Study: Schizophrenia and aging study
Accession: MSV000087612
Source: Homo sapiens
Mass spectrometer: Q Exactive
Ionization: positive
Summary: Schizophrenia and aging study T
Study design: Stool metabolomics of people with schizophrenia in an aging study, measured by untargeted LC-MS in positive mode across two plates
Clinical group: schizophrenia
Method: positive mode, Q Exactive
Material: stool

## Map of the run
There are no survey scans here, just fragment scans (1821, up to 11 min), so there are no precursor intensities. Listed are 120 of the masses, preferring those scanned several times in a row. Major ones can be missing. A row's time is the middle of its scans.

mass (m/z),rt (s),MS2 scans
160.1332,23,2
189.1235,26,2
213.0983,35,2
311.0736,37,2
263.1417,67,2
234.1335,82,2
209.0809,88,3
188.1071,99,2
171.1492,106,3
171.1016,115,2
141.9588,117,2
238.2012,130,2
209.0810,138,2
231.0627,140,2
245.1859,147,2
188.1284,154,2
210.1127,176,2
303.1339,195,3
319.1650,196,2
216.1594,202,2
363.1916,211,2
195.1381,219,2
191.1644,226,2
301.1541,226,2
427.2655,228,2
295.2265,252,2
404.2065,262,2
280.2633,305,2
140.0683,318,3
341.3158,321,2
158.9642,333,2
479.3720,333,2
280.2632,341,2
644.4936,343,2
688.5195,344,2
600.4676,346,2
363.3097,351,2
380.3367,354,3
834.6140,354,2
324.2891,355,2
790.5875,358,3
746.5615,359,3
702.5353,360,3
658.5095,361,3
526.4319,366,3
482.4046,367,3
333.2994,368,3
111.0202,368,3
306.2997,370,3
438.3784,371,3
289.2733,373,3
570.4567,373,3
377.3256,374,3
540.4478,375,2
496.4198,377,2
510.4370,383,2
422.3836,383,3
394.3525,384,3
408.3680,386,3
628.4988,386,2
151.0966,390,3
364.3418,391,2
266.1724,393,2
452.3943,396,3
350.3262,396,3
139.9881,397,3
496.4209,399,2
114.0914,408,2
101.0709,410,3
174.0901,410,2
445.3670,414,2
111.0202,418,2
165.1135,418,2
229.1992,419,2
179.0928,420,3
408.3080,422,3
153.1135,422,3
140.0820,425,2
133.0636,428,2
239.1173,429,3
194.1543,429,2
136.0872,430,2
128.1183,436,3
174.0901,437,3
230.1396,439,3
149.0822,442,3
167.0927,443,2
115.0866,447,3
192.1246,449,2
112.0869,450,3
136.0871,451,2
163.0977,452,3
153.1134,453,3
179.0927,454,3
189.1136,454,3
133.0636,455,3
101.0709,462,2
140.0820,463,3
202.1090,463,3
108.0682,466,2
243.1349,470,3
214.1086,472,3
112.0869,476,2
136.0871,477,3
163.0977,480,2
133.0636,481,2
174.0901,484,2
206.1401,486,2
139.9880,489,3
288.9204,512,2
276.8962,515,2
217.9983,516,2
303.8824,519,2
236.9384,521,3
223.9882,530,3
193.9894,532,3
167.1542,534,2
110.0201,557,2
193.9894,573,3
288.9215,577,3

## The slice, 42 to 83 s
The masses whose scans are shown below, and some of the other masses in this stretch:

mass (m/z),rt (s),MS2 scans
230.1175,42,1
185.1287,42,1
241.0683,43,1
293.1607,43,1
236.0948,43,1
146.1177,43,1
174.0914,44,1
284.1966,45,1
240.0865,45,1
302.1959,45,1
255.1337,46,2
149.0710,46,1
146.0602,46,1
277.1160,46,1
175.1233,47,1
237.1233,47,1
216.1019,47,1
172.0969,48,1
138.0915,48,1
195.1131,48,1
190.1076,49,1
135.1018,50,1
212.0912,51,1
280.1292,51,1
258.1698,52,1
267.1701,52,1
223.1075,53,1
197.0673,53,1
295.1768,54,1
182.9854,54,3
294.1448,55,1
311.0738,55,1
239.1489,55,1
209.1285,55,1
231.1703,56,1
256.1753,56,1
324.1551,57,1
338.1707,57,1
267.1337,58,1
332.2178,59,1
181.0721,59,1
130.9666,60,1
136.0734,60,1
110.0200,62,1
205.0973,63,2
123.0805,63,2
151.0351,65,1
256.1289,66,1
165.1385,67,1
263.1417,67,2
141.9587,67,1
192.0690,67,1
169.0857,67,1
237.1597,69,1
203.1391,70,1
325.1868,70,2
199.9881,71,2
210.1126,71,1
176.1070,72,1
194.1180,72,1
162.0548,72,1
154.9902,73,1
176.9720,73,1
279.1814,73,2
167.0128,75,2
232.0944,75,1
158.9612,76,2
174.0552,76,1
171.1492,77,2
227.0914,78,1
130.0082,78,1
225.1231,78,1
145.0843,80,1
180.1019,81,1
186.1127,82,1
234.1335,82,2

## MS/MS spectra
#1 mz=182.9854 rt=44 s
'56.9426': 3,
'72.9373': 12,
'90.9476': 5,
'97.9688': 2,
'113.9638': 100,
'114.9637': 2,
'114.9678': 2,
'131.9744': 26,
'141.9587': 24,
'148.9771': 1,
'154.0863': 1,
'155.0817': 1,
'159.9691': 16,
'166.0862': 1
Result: Reads as inorganic or metal-containing ion.

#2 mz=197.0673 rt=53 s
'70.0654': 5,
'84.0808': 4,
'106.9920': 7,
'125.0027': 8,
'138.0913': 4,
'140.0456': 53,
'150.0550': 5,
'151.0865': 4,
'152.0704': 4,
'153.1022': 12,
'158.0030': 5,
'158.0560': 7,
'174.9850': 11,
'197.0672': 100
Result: Likely formula C7H8N4O3 ([M+H]+, ion C7H9N4O3+).
Possible structures for C7H8N4O3 [M+H]+ (probability):
  36% 1,7-dimethyluric acid, Cn1c(=O)[nH]c2[nH]c(=O)n(C)c2c1=O
  5% 1,3-dimethyluric acid, Cn1c(=O)c2[nH]c(=O)[nH]c2n(C)c1=O
  4% 1,9-dimethyluric acid, Cn1c(=O)[nH]c2c([nH]c(=O)n2C)c1=O
  55% other
Assigned peaks:
  70.0654: C4H8N+
  140.0456: C5H6N3O2+ (C2H3NO lost)
  158.0560: C5H8N3O3+ (C2HN lost)
  197.0672: C7H9N4O3+ precursor

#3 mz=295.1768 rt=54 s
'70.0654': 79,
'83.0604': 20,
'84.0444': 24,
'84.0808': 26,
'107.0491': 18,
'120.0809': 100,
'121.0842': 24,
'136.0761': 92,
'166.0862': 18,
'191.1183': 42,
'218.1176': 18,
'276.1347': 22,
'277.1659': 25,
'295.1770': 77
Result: Formula C14H22N4O3 ([M+H]+), rings plus double bonds: 6. No structure assigned.
Assigned peaks:
  70.0654: C4H8N+
  83.0604: C4H7N2+
  84.0444: C4H6NO+
  84.0808: C5H10N+
  107.0491: C7H7O+
  120.0809: C8H10N+
  136.0761: C8H10NO+
  166.0862: C9H12NO2+
  191.1183: C11H15N2O+
  218.1176: C13H16NO2+ (CH7N3O lost)
  277.1659: C14H21N4O2+ (H2O lost)
  295.1770: C14H23N4O3+ precursor

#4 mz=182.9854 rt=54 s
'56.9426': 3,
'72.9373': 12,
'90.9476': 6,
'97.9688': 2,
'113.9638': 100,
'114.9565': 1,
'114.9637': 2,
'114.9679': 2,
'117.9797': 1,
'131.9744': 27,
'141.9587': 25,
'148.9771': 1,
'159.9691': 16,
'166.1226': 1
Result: Reads as inorganic or metal-containing ion.

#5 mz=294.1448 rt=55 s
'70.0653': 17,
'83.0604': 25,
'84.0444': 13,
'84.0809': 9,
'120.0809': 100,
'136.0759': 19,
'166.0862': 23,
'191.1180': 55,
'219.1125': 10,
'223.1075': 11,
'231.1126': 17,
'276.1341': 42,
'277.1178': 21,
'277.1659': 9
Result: [M+H]+ of C14H19N3O4; a weak lead is Gln-Phe, NC(=O)CCC(N)C(=O)NC(Cc1ccccc1)C(=O)O or something close to it.
Assigned peaks:
  70.0653: C4H8N+
  83.0604: C4H7N2+
  84.0444: C4H6NO+
  84.0809: C5H10N+
  120.0809: C8H10N+
  136.0759: C8H10NO+
  166.0862: C9H12NO2+
  191.1180: C11H15N2O+
  219.1125: C12H15N2O2+ (C2H5NO2 lost)
  223.1075: C11H15N2O3+ (C3H5NO lost)
  231.1126: C13H15N2O2+ (CH5NO2 lost)
  276.1341: C14H18N3O3+ (H2O lost)
  277.1178: C14H17N2O4+ (NH3 lost)

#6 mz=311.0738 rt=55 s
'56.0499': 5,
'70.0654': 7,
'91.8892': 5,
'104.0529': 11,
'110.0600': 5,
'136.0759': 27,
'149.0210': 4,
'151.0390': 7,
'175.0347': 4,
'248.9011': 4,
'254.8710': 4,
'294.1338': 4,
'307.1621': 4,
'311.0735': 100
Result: Neutral losses: C6H10O5 to 149.0210. Small ions: 136.0759 C8H10NO+, 110.0600 C6H8NO+, 70.0654 C4H8N+, 56.0499 C3H6N+.

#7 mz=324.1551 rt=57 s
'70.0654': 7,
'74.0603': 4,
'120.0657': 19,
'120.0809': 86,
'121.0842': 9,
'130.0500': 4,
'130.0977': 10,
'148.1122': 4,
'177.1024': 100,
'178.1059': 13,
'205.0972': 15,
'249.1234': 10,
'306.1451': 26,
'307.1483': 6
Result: [M+H]+ of C15H21N3O5; a weak lead is Gly-Phe-Thr, CC(O)C(NC(=O)C(Cc1ccccc1)NC(=O)CN)C(=O)O or something close to it.
Assigned peaks:
  70.0654: C4H8N+
  120.0657: C4H10NO3+
  120.0809: C8H10N+
  130.0977: C5H12N3O+
  177.1024: C10H13N2O+
  205.0972: C11H13N2O2+
  249.1234: C13H17N2O3+ (C2H5NO2 lost)
  306.1451: C15H20N3O4+ (H2O lost)

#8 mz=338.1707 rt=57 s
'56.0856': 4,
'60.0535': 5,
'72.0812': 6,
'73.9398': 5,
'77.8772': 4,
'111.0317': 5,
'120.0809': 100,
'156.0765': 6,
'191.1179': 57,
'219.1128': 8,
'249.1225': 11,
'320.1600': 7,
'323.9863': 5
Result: [M+H]+ of C16H23N3O5; a weak lead is Ala-Phe-Thr, CC(N)C(=O)NC(Cc1ccccc1)C(=O)NC(C(=O)O)C(C)O or something close to it.
Possible structures for C16H23N3O5 [M+H]+ (probability):
  15% Ala-Phe-Thr, CC(N)C(=O)NC(Cc1ccccc1)C(=O)NC(C(=O)O)C(C)O
  85% other
Assigned peaks:
  72.0812: C4H10N+
  120.0809: C8H10N+
  156.0765: C6H10N3O2+
  191.1179: C11H15N2O+
  219.1128: C12H15N2O2+
  249.1225: C13H17N2O3+ (C3H7NO2 lost)
  320.1600: C16H22N3O4+ (H2O lost)

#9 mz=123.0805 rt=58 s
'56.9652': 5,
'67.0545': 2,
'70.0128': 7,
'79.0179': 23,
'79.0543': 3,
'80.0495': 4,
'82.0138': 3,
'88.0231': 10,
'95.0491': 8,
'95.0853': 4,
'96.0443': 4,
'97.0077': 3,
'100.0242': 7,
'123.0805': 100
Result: Likely formula C8H10O ([M+H]+, ion C8H11O+).

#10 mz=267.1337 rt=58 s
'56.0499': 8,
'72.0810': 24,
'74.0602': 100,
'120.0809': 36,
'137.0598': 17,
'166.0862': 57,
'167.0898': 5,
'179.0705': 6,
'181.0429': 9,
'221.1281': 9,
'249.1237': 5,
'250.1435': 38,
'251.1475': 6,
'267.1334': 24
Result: Putatively H-Thr-Phe-OH (C13H18N2O4, [M+H]+): CC(O)C(N)C(=O)NC(Cc1ccccc1)C(=O)O Stereochemistry is not determined.
Assigned peaks:
  56.0499: C3H6N+
  72.0810: C4H10N+
  74.0602: C3H8NO+
  120.0809: C8H10N+ phenylalanine immonium
  137.0598: C8H9O2+
  166.0862: C9H12NO2+
  221.1281: C12H17N2O2+ (CH2O2 lost)
  249.1237: C13H17N2O3+ (H2O lost)
  267.1334: C13H19N2O4+ precursor

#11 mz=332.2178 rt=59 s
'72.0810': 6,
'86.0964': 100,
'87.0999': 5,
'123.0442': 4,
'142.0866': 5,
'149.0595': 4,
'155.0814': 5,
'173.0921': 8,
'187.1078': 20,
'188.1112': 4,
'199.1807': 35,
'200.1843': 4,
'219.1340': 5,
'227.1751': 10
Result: Likely formula C15H29N3O5 ([M+H]+, ion C15H30N3O5+).
Possible structures for C15H29N3O5 [M+H]+ (probability):
  9% Ile-Ile-Ser, CCC(C)C(N)C(=O)NC(C(=O)NC(CO)C(=O)O)C(C)CC
  8% Ile-Leu-Ser, CCC(C)C(N)C(=O)NC(CC(C)C)C(=O)NC(CO)C(=O)O
  7% Leu-Ile-Ser, CCC(C)C(NC(=O)C(N)CC(C)C)C(=O)NC(CO)C(=O)O
  5% Leu-Leu-Ser, CC(C)CC(N)C(=O)NC(CC(C)C)C(=O)NC(CO)C(=O)O
  71% other
Assigned peaks:
  72.0810: C4H10N+
  86.0964: C5H12N+
  123.0442: C7H7O2+
  142.0866: C7H12NO2+
  155.0814: C7H11N2O2+
  173.0921: C7H13N2O3+
  187.1078: C8H15N2O3+
  199.1807: C11H23N2O+
  219.1340: C9H19N2O4+
  227.1751: C12H23N2O2+

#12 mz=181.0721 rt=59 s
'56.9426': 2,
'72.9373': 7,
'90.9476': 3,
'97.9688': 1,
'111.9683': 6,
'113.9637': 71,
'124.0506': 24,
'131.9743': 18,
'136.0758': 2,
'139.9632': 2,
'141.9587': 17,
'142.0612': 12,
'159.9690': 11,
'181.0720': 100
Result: Ion formula C7H9N4O2+; adduct and structure open.

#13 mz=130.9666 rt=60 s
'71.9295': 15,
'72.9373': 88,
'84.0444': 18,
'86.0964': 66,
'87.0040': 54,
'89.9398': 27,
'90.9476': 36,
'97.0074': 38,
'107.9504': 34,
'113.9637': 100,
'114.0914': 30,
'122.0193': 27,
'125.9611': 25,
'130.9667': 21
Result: Likely iron adduct ion: FeC2H5NO2+.

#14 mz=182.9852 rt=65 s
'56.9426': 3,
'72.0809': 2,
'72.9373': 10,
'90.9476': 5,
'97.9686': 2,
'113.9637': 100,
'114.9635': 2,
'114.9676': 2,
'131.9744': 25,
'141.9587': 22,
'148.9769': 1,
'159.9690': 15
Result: Reads as inorganic or metal-containing ion.

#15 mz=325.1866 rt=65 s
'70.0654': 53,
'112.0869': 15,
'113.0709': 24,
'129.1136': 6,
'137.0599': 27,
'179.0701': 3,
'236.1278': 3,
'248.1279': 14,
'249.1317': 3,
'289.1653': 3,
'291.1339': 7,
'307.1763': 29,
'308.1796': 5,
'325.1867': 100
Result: Ion formula C15H25N4O4+; adduct and structure open.
Possible structures for C15H24N4O4 [M+H]+ (probability):
  13% COc1cc(CCC(=O)NCCC(O)CNC(=N)N)ccc1O (in silico)
  87% other
Assigned peaks:
  70.0654: C4H8N+
  112.0869: C5H10N3+
  113.0709: C5H9N2O+
  129.1136: C5H13N4+
  137.0599: C8H9O2+
  179.0701: C10H11O3+
  236.1278: C13H18NO3+ (C2H7N3O lost)
  248.1279: C14H18NO3+ (CH7N3O lost)
  289.1653: C15H21N4O2+ (2 H2O lost)
  307.1763: C15H23N4O3+ (H2O lost)
  325.1867: C15H25N4O4+ precursor

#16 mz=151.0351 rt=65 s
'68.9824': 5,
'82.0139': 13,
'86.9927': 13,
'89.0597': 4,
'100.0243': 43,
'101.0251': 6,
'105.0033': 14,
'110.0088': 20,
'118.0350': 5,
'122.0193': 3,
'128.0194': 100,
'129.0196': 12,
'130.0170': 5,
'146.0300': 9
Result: Likely magnesium adduct ion: MgC5H7N2O2+.

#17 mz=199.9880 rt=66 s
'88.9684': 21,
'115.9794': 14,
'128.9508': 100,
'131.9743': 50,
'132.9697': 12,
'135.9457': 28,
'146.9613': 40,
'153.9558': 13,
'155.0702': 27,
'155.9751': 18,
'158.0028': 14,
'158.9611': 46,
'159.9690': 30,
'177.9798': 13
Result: Reads as inorganic or metal-containing ion.

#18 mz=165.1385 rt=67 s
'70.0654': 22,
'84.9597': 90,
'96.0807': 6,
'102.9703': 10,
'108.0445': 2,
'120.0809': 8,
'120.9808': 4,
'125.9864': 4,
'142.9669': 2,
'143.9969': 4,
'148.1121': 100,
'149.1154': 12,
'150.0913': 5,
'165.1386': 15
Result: Ion formula C10H17N2+; adduct and structure open.
Possible structures for C10H16N2 [M+H]+ (probability):
  14% 2-(1-methylpyrrol-2-yl)piperidine, Cn1cccc1C1CCCCN1
  86% other
Assigned peaks:
  70.0654: C4H8N+ (C6H9N lost)
  96.0807: C6H10N+ (C4H7N lost)
  120.0809: C8H10N+ (C2H7N lost)
  148.1121: C10H14N+ (NH3 lost)
  165.1386: C10H17N2+ precursor

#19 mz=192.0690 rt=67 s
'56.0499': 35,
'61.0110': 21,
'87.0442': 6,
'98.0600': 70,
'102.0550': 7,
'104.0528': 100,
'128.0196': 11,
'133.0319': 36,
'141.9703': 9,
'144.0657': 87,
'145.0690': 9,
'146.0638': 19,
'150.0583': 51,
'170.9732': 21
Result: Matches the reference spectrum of N-acetyl-dl-methionine. Formula C7H13NO3S, ion [M+H]+, structure CSCCC(NC(C)=O)C(=O)O. The isomer CCCC(=O)NC(CS)C(=O)O fits about as well.
Assigned peaks:
  56.0499: C3H6N+
  61.0110: C2H5S+
  98.0600: C5H8NO+ (C2H6O2S lost)
  102.0550: C4H8NO2+ (C3H6OS lost)
  104.0528: C4H10NS+ (C3H4O3 lost)
  133.0319: C5H9O2S+ (C2H5NO lost)
  144.0657: C6H10NO3+ (CH4S lost)
  146.0638: C6H12NOS+ (CH2O2 lost)
  150.0583: C5H12NO2S+ (C2H2O lost)

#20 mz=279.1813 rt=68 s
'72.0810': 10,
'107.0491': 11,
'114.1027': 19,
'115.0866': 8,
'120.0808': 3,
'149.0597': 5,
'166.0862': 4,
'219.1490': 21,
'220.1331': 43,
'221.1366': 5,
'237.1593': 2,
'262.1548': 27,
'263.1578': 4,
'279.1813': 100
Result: Likely formula C14H22N4O2 ([M+H]+, ion C14H23N4O2+).
Possible structures for C14H22N4O2 [M+H]+ (probability):
  22% N=C(N)NCCCCNC(=O)CCc1ccc(O)cc1 (in silico)
  78% other
Assigned peaks:
  72.0810: C4H10N+
  107.0491: C7H7O+
  114.1027: C5H12N3+
  115.0866: C5H11N2O+
  120.0808: C8H10N+
  149.0597: C9H9O2+
  166.0862: C9H12NO2+
  219.1490: C13H19N2O+ (CH4N2O lost)
  220.1331: C13H18NO2+ (CH5N3 lost)
  237.1593: C13H21N2O2+ (CH2N2 lost)
  262.1548: C14H20N3O2+ (NH3 lost)
  279.1813: C14H23N4O2+ precursor

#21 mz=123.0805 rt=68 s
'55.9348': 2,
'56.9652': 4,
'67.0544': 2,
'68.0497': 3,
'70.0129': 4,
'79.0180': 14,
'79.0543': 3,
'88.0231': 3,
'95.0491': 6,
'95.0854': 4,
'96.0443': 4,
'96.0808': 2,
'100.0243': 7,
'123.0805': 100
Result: Likely formula C8H10O ([M+H]+, ion C8H11O+).

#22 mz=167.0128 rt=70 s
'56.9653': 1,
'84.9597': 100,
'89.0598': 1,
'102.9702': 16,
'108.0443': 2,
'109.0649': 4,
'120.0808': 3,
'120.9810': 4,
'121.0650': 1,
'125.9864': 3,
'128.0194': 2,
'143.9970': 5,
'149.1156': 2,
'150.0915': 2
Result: Reads as inorganic or metal-containing ion.

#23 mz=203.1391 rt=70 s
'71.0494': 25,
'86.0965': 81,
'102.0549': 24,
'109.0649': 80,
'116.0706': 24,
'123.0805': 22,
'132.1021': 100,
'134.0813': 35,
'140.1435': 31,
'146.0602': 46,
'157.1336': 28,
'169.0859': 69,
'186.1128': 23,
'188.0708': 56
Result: Ion formula C9H19N2O3+; adduct and structure open.
Possible structures for C9H18N2O3 [M+H]+ (probability):
  19% Ala-Leu, CC(C)CC(NC(=O)C(C)N)C(=O)O
  8% H-Beta-Ala-Leu-OH, CC(C)CC(NC(=O)CCN)C(=O)O
  7% Ala-Ile, CCC(C)C(NC(=O)C(C)N)C(=O)O
  66% other
Assigned peaks:
  71.0494: C4H7O+
  86.0965: C5H12N+
  102.0549: C4H8NO2+
  109.0649: C7H9O+
  116.0706: C5H10NO2+ (C4H9NO lost)
  123.0805: C8H11O+
  132.1021: C6H14NO2+ (C3H5NO lost)
  134.0813: C5H12NO3+ (C4H7N lost)
  157.1336: C8H17N2O+ (CH2O2 lost)
  186.1128: C9H16NO3+ (NH3 lost)

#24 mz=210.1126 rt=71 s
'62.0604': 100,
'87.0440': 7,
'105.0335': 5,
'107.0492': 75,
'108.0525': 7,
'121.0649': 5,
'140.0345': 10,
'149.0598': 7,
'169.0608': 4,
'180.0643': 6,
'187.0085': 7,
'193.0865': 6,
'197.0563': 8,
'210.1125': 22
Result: Likely formula C11H15NO3 ([M+H]+, ion C11H16NO3+).
Possible structures for C11H15NO3 [M+H]+ (probability):
  28% N-(2-hydroxyethyl)-3-(4-hydroxyphenyl)propanamide, O=C(CCc1ccc(O)cc1)NCCO
  11% NCCOC(=O)CCc1ccc(O)cc1 (in silico)
  61% other
Assigned peaks:
  62.0604: C2H8NO+
  87.0440: C4H7O2+
  105.0335: C7H5O+
  107.0492: C7H7O+
  121.0649: C8H9O+ (C3H7NO2 lost)
  140.0345: C6H6NO3+ (C5H10 lost)
  149.0598: C9H9O2+ (C2H7NO lost)
  193.0865: C11H13O3+ (NH3 lost)
  210.1125: C11H16NO3+ precursor

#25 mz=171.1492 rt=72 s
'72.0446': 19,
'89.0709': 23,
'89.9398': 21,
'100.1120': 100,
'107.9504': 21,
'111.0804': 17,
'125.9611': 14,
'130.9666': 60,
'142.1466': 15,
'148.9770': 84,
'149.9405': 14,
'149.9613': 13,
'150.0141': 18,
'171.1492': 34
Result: Tentative composition C9H19N2O+. Much of the strong signal is not assigned to this ion.

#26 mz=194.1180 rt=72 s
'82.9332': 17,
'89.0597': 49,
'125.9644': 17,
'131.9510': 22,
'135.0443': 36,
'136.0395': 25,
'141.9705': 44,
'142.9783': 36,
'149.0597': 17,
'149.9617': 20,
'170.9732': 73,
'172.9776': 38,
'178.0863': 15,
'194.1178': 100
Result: Tentative composition C11H16NO2+. This scan alone may not settle the call.

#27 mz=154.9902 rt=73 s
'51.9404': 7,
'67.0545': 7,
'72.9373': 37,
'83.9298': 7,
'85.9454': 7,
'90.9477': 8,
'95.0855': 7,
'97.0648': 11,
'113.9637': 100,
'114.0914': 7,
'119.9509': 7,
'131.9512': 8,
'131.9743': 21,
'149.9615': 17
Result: Reads as inorganic or metal-containing ion.

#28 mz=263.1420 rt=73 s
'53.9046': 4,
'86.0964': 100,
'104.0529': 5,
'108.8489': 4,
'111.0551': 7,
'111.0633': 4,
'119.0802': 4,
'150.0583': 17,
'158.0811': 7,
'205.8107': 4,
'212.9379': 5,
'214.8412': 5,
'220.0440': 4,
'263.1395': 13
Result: [M+H]+ of C11H22N2O3S; a weak lead is Leu-met, CSCCC(NC(=O)C(N)CC(C)C)C(=O)O or something close to it.
Possible structures for C11H22N2O3S [M+H]+ (probability):
  18% Leu-met, CSCCC(NC(=O)C(N)CC(C)C)C(=O)O
  3% H-Ile-Met-OH, CCC(C)C(N)C(=O)NC(CCSC)C(=O)O
  79% other
Assigned peaks:
  86.0964: C5H12N+
  104.0529: C4H10NS+
  111.0551: C5H7N2O+
  150.0583: C5H12NO2S+
  158.0811: C7H12NO3+
  263.1395: C11H23N2O3S+ precursor

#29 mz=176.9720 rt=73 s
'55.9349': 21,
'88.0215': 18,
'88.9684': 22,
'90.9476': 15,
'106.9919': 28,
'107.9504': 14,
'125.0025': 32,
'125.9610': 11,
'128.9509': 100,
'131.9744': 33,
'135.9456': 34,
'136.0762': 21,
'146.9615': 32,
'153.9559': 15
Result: Reads as inorganic or metal-containing ion.

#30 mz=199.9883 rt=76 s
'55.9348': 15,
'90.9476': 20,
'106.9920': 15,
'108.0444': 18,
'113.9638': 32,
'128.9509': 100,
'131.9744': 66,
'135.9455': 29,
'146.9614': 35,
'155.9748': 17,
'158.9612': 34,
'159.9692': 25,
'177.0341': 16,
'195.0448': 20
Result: Reads as inorganic or metal-containing ion.

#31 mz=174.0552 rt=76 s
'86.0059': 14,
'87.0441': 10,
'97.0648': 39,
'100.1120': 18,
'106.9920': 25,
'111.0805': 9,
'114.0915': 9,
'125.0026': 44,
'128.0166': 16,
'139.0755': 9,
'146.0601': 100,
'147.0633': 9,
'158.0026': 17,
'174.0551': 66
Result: Likely formula C10H7NO2 ([M+H]+, ion C10H8NO2+).

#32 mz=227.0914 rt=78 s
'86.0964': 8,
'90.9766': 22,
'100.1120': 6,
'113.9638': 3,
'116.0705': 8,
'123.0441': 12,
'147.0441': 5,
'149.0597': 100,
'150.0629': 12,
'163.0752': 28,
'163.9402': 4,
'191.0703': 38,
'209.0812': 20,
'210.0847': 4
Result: [M+H]+ of C11H14O5; a weak lead is 4-Hydroxy-5-(3,5-dihydroxyphenyl)valeric acid, O=C(O)CCC(O)Cc1cc(O)cc(O)c1 or something close to it.
Possible structures for C11H14O5 [M+H]+ (probability):
  40% 4-Hydroxy-5-(3,5-dihydroxyphenyl)valeric acid, O=C(O)CCC(O)Cc1cc(O)cc(O)c1
  5% 4-(2,4-dihydroxyphenyl)-4-hydroxypentanoic acid, CC(O)(CCC(=O)O)c1ccc(O)cc1O
  5% 4-(3,5-dihydroxyphenyl)-4-hydroxypentanoic acid, CC(O)(CCC(=O)O)c1cc(O)cc(O)c1
  50% other
Assigned peaks:
  123.0441: C7H7O2+
  147.0441: C9H7O2+
  149.0597: C9H9O2+ (C2H6O3 lost)
  163.0752: C10H11O2+ (CH2O2 + H2O lost)
  191.0703: C11H11O3+ (2 H2O lost)
  209.0812: C11H13O4+ (H2O lost)

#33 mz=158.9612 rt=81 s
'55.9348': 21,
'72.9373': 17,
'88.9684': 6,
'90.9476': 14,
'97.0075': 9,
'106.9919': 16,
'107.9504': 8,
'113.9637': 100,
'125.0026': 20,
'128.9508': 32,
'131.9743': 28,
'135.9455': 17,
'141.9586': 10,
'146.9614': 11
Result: Reads as inorganic or metal-containing ion.

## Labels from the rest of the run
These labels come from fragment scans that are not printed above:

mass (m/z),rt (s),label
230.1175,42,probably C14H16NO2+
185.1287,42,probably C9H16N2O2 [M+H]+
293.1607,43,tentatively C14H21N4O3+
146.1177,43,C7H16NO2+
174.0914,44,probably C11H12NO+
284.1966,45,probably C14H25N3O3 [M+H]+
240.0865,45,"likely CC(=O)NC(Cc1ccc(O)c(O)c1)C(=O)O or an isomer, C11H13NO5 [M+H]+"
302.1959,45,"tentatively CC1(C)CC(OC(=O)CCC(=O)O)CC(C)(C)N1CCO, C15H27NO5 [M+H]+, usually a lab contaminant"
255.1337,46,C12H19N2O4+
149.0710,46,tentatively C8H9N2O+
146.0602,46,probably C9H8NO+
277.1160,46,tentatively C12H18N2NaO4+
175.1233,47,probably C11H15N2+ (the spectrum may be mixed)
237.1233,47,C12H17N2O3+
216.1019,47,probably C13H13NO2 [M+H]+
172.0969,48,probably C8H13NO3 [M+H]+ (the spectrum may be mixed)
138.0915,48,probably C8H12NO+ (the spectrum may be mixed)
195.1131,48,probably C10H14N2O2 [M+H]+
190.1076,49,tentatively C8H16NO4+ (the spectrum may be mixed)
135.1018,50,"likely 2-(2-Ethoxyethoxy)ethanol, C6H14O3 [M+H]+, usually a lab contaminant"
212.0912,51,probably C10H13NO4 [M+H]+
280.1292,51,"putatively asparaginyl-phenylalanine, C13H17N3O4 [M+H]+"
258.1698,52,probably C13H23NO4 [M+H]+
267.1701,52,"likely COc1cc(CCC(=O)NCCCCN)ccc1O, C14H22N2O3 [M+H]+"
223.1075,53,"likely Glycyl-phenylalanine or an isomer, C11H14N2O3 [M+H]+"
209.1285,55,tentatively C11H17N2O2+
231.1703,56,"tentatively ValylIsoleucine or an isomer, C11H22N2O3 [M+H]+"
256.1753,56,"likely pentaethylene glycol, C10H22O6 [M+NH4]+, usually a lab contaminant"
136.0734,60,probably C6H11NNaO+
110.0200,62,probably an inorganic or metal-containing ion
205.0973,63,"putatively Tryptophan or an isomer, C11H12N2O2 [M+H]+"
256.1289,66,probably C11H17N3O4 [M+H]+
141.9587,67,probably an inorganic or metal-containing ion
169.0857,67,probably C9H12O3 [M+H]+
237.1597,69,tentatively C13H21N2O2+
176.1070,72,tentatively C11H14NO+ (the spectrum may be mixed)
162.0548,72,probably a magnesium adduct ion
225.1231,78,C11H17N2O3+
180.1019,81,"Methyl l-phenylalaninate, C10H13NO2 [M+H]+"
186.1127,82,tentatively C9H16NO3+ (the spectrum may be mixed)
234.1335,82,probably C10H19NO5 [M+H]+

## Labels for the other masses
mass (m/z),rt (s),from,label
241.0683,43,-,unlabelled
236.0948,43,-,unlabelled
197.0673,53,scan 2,probably C7H8N4O3 [M+H]+
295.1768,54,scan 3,probably C14H22N4O3 [M+H]+
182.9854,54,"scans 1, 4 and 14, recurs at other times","probably an inorganic or metal-containing ion (perhaps background, or a peak's tail)"
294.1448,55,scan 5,"tentatively Gln-Phe or an isomer, C14H19N3O4 [M+H]+"
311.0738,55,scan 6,unlabelled
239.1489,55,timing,"probably [M+H]+ of the molecule that gives 256.1753 (likely pentaethylene glycol), usually a lab contaminant"
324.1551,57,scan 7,"tentatively Gly-Phe-Thr or an isomer, C15H21N3O5 [M+H]+"
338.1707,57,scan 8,"tentatively Ala-Phe-Thr or an isomer, C16H23N3O5 [M+H]+"
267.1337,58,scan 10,"putatively H-Thr-Phe-OH, C13H18N2O4 [M+H]+"
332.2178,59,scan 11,probably C15H29N3O5 [M+H]+
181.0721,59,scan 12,probably C7H9N4O2+
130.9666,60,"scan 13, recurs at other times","probably an iron adduct ion (perhaps background, or a peak's tail)"
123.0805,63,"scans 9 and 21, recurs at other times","probably C8H10O [M+H]+ (perhaps background, or a peak's tail)"
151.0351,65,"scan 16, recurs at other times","probably a magnesium adduct ion (perhaps background, or a peak's tail)"
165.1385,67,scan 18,C10H17N2+
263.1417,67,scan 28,"tentatively Leu-met or an isomer, C11H22N2O3S [M+H]+"
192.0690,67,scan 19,"putatively N-acetyl-dl-methionine or an isomer, C7H13NO3S [M+H]+"
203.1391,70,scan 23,C9H19N2O3+
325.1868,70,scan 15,C15H25N4O4+
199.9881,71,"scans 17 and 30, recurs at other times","probably an inorganic or metal-containing ion (perhaps background, or a peak's tail)"
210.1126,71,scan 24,probably C11H15NO3 [M+H]+
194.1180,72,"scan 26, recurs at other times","tentatively C11H16NO2+ (perhaps background, or a peak's tail)"
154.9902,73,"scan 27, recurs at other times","probably an inorganic or metal-containing ion (perhaps background, or a peak's tail)"
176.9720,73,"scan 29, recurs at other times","probably an inorganic or metal-containing ion (perhaps background, or a peak's tail)"
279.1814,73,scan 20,probably C14H22N4O2 [M+H]+
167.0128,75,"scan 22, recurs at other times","probably an inorganic or metal-containing ion (perhaps background, or a peak's tail)"
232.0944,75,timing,probably [M+Na]+ of the molecule that gives 210.1126 (C11H15NO3)
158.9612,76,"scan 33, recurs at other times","probably an inorganic or metal-containing ion (perhaps background, or a peak's tail)"
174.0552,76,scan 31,probably C10H7NO2 [M+H]+
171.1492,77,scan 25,tentatively C9H19N2O+ (the spectrum may be mixed)
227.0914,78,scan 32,"tentatively 4-Hydroxy-5-(3,5-dihydroxyphenyl)valeric acid or an isomer, C11H14O5 [M+H]+"
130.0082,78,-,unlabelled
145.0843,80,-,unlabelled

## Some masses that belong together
- At 56 s, 2 masses probably come from one molecule, likely pentaethylene glycol (C10H22O6), usually a lab contaminant: 256.1753 [M+NH4]+ and 239.1489 [M+H]+.
- At 71 s, 2 masses probably come from one molecule, C11H15NO3: 210.1126 [M+H]+ and 232.0944 [M+Na]+.